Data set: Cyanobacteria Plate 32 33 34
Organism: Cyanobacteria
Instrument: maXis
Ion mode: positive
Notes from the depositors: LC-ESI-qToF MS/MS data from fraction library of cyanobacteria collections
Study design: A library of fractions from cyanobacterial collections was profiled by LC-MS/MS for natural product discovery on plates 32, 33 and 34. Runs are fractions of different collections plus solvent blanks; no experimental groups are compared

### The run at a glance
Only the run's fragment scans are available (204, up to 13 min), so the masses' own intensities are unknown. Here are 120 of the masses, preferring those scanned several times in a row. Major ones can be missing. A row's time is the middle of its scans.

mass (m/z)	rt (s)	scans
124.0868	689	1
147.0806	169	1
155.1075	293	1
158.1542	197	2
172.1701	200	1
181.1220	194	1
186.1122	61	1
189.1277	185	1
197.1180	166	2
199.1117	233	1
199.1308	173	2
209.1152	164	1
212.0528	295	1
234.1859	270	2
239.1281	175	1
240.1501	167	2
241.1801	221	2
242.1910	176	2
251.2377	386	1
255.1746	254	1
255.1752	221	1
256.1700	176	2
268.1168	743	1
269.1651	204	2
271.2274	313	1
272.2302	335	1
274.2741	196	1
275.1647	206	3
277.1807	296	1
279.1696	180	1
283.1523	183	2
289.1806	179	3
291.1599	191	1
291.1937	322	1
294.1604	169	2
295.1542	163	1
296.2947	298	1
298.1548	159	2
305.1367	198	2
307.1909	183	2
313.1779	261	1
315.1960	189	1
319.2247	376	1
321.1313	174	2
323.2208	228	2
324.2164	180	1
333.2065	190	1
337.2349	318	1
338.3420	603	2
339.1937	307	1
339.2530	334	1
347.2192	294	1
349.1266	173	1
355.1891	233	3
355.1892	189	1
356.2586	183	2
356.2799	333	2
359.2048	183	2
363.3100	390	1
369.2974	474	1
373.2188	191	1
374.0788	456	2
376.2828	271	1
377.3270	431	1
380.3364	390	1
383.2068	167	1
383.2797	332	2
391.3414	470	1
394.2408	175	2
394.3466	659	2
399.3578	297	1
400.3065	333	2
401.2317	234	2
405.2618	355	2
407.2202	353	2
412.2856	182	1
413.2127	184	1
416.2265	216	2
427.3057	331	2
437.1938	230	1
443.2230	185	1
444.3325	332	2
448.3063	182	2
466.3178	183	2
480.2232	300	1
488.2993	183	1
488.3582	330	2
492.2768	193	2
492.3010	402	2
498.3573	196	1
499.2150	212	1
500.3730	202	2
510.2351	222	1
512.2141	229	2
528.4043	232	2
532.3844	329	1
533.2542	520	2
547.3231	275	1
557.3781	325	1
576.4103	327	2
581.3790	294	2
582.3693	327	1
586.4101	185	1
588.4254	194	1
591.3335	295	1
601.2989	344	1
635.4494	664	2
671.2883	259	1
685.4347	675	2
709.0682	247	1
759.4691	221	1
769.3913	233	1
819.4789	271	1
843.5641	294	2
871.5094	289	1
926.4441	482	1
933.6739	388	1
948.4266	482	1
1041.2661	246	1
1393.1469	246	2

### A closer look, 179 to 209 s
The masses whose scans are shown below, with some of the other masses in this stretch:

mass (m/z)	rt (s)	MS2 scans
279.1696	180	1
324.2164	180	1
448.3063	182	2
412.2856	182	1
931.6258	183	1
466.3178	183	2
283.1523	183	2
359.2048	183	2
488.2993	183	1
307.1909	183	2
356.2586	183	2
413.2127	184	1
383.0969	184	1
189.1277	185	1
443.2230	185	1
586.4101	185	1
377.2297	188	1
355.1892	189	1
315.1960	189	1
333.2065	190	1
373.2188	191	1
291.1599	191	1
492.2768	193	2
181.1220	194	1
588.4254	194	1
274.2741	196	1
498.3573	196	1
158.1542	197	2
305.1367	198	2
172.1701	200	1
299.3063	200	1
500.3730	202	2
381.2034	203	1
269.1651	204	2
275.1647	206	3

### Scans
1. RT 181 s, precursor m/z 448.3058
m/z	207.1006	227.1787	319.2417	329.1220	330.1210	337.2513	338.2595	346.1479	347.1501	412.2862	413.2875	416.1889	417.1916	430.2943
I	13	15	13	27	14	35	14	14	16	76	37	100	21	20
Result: Ion formula C26H42NO5+; adduct and structure open. Much of the strong signal is not assigned to this ion.

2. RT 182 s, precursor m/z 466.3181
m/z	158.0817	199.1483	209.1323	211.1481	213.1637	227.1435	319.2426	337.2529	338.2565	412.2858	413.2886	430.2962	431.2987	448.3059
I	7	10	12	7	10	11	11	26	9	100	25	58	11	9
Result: [M+H]+, C26H43NO6, CC(CCC(=O)NCC(=O)O)C1CCC2C3C(O)CC4CC(O)CCC4(C)C3CC(O)C12C, glycocholic acid [level 2]. Compound class: Lipids and lipid-like molecules / Steroids and steroid derivatives.
Annotated peaks:
- 158.0817: C7H12NO3+ (*C(C)CCC(=O)NCC(=O)O)
- 199.1483: C15H19+
- 209.1323: C16H17+
- 211.1481: C16H19+
- 213.1637: C16H21+
- 227.1435: C16H19O+
- 319.2426: C24H31+
- 337.2529: C24H33O+
- 412.2858: C26H38NO3+ loss of 3 H2O
- 430.2962: C26H40NO4+ loss of 2 H2O
- 448.3059: C26H42NO5+ loss of H2O

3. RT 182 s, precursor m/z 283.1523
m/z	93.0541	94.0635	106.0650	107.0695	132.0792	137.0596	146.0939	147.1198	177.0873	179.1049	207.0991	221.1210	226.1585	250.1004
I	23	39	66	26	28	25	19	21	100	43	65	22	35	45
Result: Ion formula C13H24NaO5+; adduct and structure open. This ion alone may not settle the call.

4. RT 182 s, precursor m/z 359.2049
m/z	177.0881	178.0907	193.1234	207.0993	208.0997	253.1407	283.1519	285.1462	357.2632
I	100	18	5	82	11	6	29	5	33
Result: Ion formula C14H27N6O5+; adduct and structure open. Likely class: Organonitrogen compounds.
Annotated peaks:
- 207.0993: C10H13N3O2+•
- 253.1407: C10H17N6O2+
- 283.1519: C11H19N6O3+ loss of C3H8O2

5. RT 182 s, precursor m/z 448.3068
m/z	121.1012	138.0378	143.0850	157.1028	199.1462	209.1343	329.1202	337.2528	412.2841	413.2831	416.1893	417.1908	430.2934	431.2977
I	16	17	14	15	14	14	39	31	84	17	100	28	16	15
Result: Comes out with scan 2, and the two masses fit one molecule, C26H43NO6, as [M+H]+ there and [M+H-H2O]+ here. So this ion is probably C26H42NO5+.

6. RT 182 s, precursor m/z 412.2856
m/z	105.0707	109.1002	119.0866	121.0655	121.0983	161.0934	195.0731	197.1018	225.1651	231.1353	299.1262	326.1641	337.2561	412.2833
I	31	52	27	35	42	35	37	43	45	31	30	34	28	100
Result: Ion formula probably C26H38NO3+. Much of the strong signal is not assigned to this ion.

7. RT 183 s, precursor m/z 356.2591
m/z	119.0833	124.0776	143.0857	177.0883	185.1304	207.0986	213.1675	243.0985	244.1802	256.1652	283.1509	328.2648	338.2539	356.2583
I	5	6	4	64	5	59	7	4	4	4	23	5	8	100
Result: Ion formula probably C23H34NO2+. Much of the strong signal is not assigned to this ion.

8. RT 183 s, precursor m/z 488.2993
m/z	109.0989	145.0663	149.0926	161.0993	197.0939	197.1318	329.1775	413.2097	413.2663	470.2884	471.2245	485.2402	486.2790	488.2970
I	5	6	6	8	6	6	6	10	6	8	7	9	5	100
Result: Elutes with scan 2, and the two masses fit one molecule, C26H43NO6, as [M+H]+ there and [M+Na]+ here. The ion is then C26H43NNaO6+.
Chance of each structure for C26H43NO6 [M+Na]+:
- CC(CCC(=O)O)C1CCC2C3C(O)CC4CC(OC(=O)CN)CCC4(C)C3CC(O)C12C 13%
- CC(CCC(=O)NCC(=O)O)C1CCC2C3CC(O)C4CC(O)CCC4(C)C3CC(O)C12C 5%
- something else 82%
Annotated peaks:
- 149.0926: C8H14NaO+
- 197.0939: C12H14NaO+
- 197.1318: C15H17+
- 413.2663: C24H38NaO4+ loss of C2H5NO2
- 470.2884: C26H41NNaO5+ loss of H2O
- 488.2970: precursor

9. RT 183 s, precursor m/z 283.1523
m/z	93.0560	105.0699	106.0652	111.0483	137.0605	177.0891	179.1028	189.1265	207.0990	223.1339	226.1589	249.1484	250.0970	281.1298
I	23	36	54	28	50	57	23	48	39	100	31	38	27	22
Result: Low-mass fragments fit 106.0652 C7H8N+, 105.0699 C8H9+.

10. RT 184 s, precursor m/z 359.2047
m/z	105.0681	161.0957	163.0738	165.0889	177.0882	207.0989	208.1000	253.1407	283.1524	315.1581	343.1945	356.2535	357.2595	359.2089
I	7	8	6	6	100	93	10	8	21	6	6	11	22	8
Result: Ion formula C14H27N6O5+; adduct and structure open. Likely class: Organonitrogen compounds.
Annotated peaks:
- 165.0889: C6H9N6+
- 177.0882: C7H9N6+
- 207.0989: C10H13N3O2+•
- 253.1407: C10H17N6O2+

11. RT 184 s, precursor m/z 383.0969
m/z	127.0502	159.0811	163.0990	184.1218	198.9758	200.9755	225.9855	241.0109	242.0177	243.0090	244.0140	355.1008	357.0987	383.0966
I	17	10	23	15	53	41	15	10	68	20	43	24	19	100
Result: C17H24BrN2O3+; most likely C17H23BrN2O3 as [M+H]+. No structure assigned. Likely class: Carboxylic acids and derivatives.
Annotated peaks:
- 127.0502: C5H7N2O2+
- 159.0811: C11H11O+
- 163.0990: C10H13NO+•
- 198.9758: C8H8BrO+
- 225.9855: C9H9BrNO+
- 241.0109: C10H12BrNO+•
- 242.0177: C10H13BrNO+
- 355.1008: C16H24BrN2O2+ loss of CO
- 383.0966: precursor

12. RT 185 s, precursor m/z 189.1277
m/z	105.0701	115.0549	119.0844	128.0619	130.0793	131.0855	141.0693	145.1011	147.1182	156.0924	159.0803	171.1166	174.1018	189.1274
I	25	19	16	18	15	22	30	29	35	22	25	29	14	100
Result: Ion formula C13H17O+; adduct and structure open.
Annotated peaks:
- 105.0701: C8H9+ loss of C5H8O
- 115.0549: C9H7+ loss of C4H10O
- 119.0844: C9H11+ loss of C4H6O
- 128.0619: C10H8+•
- 131.0855: C10H11+ loss of C3H6O
- 141.0693: C11H9+
- 145.1011: C11H13+ loss of C2H4O
- 156.0924: C12H12+•
- 159.0803: C11H11O+ loss of C2H6
- 171.1166: C13H15+ loss of H2O
- 189.1274: precursor

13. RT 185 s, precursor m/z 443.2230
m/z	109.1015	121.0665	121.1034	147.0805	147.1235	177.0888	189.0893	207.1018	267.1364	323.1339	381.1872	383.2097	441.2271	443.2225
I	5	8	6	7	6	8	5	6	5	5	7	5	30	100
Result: Low-mass fragments fit 147.1235 C5H15N4O+, 109.1015 C8H13+.

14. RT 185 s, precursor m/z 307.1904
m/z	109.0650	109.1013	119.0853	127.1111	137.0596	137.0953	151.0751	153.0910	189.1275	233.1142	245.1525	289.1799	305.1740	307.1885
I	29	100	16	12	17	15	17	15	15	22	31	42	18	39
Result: Ion formula C18H27O4+; adduct and structure open.
Annotated peaks:
- 109.0650: C7H9O+
- 109.1013: C8H13+
- 119.0853: C9H11+
- 127.1111: C8H15O+
- 137.0596: C8H9O2+
- 137.0953: C9H13O+
- 151.0751: C9H11O2+
- 153.0910: C9H13O2+
- 189.1275: C13H17O+
- 245.1525: C16H21O2+ loss of C2H6O2
- 289.1799: C18H25O3+ loss of H2O
- 307.1885: precursor

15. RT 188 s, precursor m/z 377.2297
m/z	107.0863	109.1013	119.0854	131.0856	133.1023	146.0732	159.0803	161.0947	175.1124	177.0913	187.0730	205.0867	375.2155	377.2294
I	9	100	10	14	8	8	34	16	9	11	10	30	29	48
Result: Ion formula probably C20H34NaO5+.
Annotated peaks:
- 107.0863: C8H11+
- 109.1013: C8H13+
- 119.0854: C9H11+
- 131.0856: C10H11+
- 159.0803: C11H11O+
- 161.0947: C9H14NaO+
- 175.1124: C12H15O+
- 177.0913: C11H13O2+
- 187.0730: C10H12NaO2+
- 205.0867: C12H13O3+
- 377.2294: precursor

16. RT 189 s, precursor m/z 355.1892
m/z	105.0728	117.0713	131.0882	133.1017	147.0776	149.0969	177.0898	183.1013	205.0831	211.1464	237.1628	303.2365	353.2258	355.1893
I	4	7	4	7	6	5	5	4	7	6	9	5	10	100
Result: Ion formula probably C20H28NaO4+. This scan alone may not settle the call.
Chance of each structure for C20H28O4 [M+Na]+:
- 6-Angeloylfuranofukinol, CC=C(C)C(=O)OC1c2c(C)coc2CC2CCC(O)C(C)C21C 22%
- CC=C(C)C(=O)OC1c2c(C)coc2CC2(O)CCCC(C)C12C 5%
- something else 73%
Annotated peaks:
- 133.1017: C10H13+
- 147.0776: C8H12NaO+
- 149.0969: C10H13O+
- 177.0898: C11H13O2+
- 183.1013: C10H15O3+
- 205.0831: C10H14NaO3+
- 355.1893: precursor

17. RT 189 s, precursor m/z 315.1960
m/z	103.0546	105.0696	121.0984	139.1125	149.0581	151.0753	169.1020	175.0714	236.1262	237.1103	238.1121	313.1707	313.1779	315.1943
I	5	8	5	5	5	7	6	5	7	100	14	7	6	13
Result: Ion formula probably C20H27O3+. Much of the strong signal is not assigned to this ion.

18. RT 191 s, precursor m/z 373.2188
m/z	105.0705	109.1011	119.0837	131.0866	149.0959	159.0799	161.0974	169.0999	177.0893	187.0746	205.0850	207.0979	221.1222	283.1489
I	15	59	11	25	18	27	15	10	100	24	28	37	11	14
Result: Low-mass fragments fit 109.1011 C8H13+, 105.0705 C8H9+.

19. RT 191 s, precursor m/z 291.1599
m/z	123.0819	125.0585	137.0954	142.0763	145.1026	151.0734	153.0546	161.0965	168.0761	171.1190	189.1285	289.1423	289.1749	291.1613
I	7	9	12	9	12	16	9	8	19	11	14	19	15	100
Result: Losses from the precursor: C6H10O4 to 145.1026.

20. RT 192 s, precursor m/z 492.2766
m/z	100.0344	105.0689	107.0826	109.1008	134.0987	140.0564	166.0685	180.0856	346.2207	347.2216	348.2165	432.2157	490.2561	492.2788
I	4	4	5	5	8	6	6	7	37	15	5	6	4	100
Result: Ion formula probably C27H42NO5S+. This scan alone may not settle the call.
Annotated peaks:
- 105.0689: C8H9+
- 109.1008: C8H13+
- 134.0987: C6H16NS+
- 140.0564: C3H10NO5+
- 166.0685: C9H12NS+
- 180.0856: C6H14NO5+
- 346.2207: C21H32NOS+
- 348.2165: C20H30NO4+
- 492.2788: precursor

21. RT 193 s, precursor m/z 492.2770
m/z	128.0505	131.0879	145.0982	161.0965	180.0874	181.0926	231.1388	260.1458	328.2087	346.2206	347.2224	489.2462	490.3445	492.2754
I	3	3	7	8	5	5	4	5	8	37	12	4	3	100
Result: Ion formula probably C27H42NO5S+. This scan alone may not settle the call.
Annotated peaks:
- 128.0505: C9H6N+
- 131.0879: C7H15S+
- 161.0965: C11H13O+
- 180.0874: C6H14NO5+
- 181.0926: C10H15NS+•
- 231.1388: C15H19O2+
- 260.1458: C16H22NS+
- 328.2087: C21H30NS+
- 346.2206: C21H32NOS+
- 492.2754: precursor

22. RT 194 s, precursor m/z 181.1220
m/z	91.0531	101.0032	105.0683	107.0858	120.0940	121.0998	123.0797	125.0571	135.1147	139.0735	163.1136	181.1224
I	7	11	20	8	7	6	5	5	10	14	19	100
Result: Ion formula C11H17O2+; adduct and structure open. This scan alone may not settle the call.

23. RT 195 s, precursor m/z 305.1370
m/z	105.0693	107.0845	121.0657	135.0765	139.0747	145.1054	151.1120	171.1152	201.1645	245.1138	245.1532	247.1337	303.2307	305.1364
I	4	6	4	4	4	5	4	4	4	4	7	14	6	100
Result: Ion formula probably C15H22NaO5+.
Annotated peaks:
- 105.0693: C8H9+
- 107.0845: C8H11+
- 121.0657: C8H9O+
- 139.0747: C8H11O2+
- 151.1120: C10H15O+
- 245.1138: C13H18NaO3+ loss of C2H4O2
- 247.1337: C15H19O3+
- 305.1364: precursor

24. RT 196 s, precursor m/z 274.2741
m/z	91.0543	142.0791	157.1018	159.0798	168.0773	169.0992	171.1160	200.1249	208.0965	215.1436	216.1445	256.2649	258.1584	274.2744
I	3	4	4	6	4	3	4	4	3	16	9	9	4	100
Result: Ion formula C16H36NO2+; adduct and structure open. This scan alone may not settle the call.

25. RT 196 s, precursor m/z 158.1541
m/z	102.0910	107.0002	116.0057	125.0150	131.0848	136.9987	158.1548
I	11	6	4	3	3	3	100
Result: C9H20NO+; most likely C9H19NO as [M+H]+. No structure assigned.

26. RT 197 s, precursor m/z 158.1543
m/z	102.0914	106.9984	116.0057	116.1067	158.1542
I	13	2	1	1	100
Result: C9H20NO+; most likely C9H19NO as [M+H]+. No structure assigned.
Chance of each structure for C9H19NO [M+H]+:
- N-(2-methylpropyl)pentanamide, CCCCC(=O)NCC(C)C 6%
- N,N-dibutylformamide, CCCCN(C=O)CCCC 3%
- 3-methyl-N-(2-methylpropyl)butanamide, CC(C)CNC(=O)CC(C)C 3%
- something else 88%
Annotated peaks:
- 102.0914: C5H12NO+ loss of C4H8
- 116.1067: C6H14NO+ loss of C3H6
- 158.1542: precursor

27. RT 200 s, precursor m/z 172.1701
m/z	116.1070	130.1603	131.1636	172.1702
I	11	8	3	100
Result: Ion formula C10H22NO+; adduct and structure open. This scan alone may not settle the call.

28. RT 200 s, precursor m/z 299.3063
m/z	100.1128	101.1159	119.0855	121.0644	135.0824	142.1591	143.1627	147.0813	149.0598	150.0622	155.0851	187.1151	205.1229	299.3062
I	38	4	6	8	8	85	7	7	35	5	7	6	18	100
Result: Low-mass fragments fit 142.1591 C9H20N+, 100.1128 C6H14N+.

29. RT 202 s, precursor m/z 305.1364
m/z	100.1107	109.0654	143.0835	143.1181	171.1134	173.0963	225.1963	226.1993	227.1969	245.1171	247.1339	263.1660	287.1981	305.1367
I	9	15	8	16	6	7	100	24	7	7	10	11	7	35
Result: Ion formula probably C15H22NaO5+. This scan alone may not settle the call. Much of the strong signal is not assigned to this ion.

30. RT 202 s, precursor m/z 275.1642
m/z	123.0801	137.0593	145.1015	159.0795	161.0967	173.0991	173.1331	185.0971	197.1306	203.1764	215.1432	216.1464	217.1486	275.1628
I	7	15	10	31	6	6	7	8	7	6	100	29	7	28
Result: Ion formula C17H23O3+; adduct and structure open.
Annotated peaks:
- 123.0801: C8H11O+
- 137.0593: C8H9O2+
- 145.1015: C11H13+
- 159.0795: C11H11O+
- 161.0967: C11H13O+
- 173.1331: C13H17+
- 185.0971: C13H13O+ loss of C4H10O2
- 215.1432: C15H19O+ loss of C2H4O2
- 275.1628: precursor

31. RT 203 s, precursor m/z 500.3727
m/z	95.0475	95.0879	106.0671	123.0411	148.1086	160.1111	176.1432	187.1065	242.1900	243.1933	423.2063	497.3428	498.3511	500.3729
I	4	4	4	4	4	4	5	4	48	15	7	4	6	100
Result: Unknown.

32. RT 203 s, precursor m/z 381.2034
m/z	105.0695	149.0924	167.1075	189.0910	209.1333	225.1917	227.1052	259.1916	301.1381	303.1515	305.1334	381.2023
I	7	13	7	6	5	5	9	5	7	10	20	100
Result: Ion formula probably C22H30NaO4+.

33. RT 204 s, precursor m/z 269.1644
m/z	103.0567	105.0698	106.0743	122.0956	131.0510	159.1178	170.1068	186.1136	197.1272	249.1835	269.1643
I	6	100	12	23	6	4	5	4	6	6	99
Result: Ranked ion formulas (unconfirmed): C17H21N2O+, score 0.66. If right, neutral C17H20N2O, [M+H]+. Under C17H21N2O+: peaks explained: 159.1178 C12H15+, 122.0956 C8H12N+, 105.0698 C8H9+.

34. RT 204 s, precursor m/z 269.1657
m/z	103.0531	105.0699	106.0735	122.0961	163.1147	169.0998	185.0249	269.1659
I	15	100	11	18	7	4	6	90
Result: Tentatively 1,3-Diphenethylurea, O=C(NCCc1ccccc1)NCCc1ccccc1 (C17H20N2O, [M+H]+). Likely class: Benzene and substituted derivatives.
Chance of each structure for C17H20N2O [M+H]+:
- 1,3-Diphenethylurea, O=C(NCCc1ccccc1)NCCc1ccccc1 59%
- something else 41%
Annotated peaks:
- 103.0531: C8H7+
- 105.0699: C8H9+
- 122.0961: C8H12N+
- 269.1659: precursor

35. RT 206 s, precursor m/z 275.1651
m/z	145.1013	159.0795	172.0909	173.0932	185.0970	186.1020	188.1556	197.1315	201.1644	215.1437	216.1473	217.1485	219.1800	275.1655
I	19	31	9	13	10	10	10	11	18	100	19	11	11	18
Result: Ion formula probably C17H23O3+.
Annotated peaks:
- 145.1013: C11H13+
- 159.0795: C11H11O+
- 185.0970: C13H13O+ loss of C4H10O2
- 188.1556: C14H20+•
- 197.1315: C15H17+ loss of C2H6O3
- 201.1644: C15H21+ loss of C2H2O3
- 215.1437: C15H19O+ loss of C2H4O2
- 275.1655: precursor

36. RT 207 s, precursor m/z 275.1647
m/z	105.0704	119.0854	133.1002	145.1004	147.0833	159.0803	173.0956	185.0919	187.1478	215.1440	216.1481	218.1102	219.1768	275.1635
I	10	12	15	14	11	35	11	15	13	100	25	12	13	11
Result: Ion formula C17H23O3+; adduct and structure open.
Annotated peaks:
- 105.0704: C8H9+
- 119.0854: C9H11+
- 133.1002: C10H13+
- 145.1004: C11H13+
- 159.0803: C11H11O+
- 173.0956: C12H13O+
- 187.1478: C14H19+ loss of C3H4O3
- 215.1440: C15H19O+ loss of C2H4O2
- 275.1635: precursor

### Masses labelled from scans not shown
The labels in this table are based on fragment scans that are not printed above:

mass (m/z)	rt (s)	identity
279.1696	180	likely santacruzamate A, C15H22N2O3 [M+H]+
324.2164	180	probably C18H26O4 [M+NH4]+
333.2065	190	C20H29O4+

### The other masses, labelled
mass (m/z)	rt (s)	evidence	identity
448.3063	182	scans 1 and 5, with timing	probably [M+H-H2O]+ of the molecule that gives 466.3178 (putatively glycocholic acid)
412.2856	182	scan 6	tentatively C26H38NO3+ (the spectrum may be mixed)
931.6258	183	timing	probably [2M+H]+ of the molecule that gives 466.3178 (putatively glycocholic acid)
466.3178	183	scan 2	putatively glycocholic acid, C26H43NO6 [M+H]+
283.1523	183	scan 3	probably C13H24NaO5+
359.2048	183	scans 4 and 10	C14H27N6O5+
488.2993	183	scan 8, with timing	probably [M+Na]+ of the molecule that gives 466.3178 (putatively glycocholic acid)
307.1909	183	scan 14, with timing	probably [M+H]+ of the molecule that gives 324.2164 (C18H26O4)
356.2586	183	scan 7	tentatively C23H34NO2+ (the spectrum may be mixed)
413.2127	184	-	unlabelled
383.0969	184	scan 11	probably C17H23BrN2O3 [M+H]+
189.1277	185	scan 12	C13H17O+
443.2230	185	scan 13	unlabelled
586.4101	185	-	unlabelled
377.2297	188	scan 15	tentatively C20H34NaO5+
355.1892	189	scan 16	tentatively C20H28NaO4+
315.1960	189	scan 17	tentatively C20H27O3+ (the spectrum may be mixed)
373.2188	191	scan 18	unlabelled
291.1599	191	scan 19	unlabelled
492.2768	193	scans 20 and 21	tentatively C27H42NO5S+
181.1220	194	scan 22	probably C11H17O2+
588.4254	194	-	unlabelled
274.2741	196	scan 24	probably C16H36NO2+
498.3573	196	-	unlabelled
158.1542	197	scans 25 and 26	probably C9H19NO [M+H]+
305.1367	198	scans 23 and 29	tentatively C15H22NaO5+
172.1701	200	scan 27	probably C10H22NO+
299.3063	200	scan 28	unlabelled
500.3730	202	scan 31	unlabelled
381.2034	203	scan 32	tentatively C22H30NaO4+
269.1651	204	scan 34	tentatively 1,3-Diphenethylurea, C17H20N2O [M+H]+
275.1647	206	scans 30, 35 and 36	C17H23O3+

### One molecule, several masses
- At 180 s, 2 masses probably come from one molecule, C18H26O4: 324.2164 [M+NH4]+ and 307.1909 [M+H]+.
- At 183 s, 4 masses probably come from one molecule, putatively glycocholic acid (C26H43NO6): 466.3178 [M+H]+, 488.2993 [M+Na]+, 448.3063 [M+H-H2O]+ and 931.6258 [2M+H]+.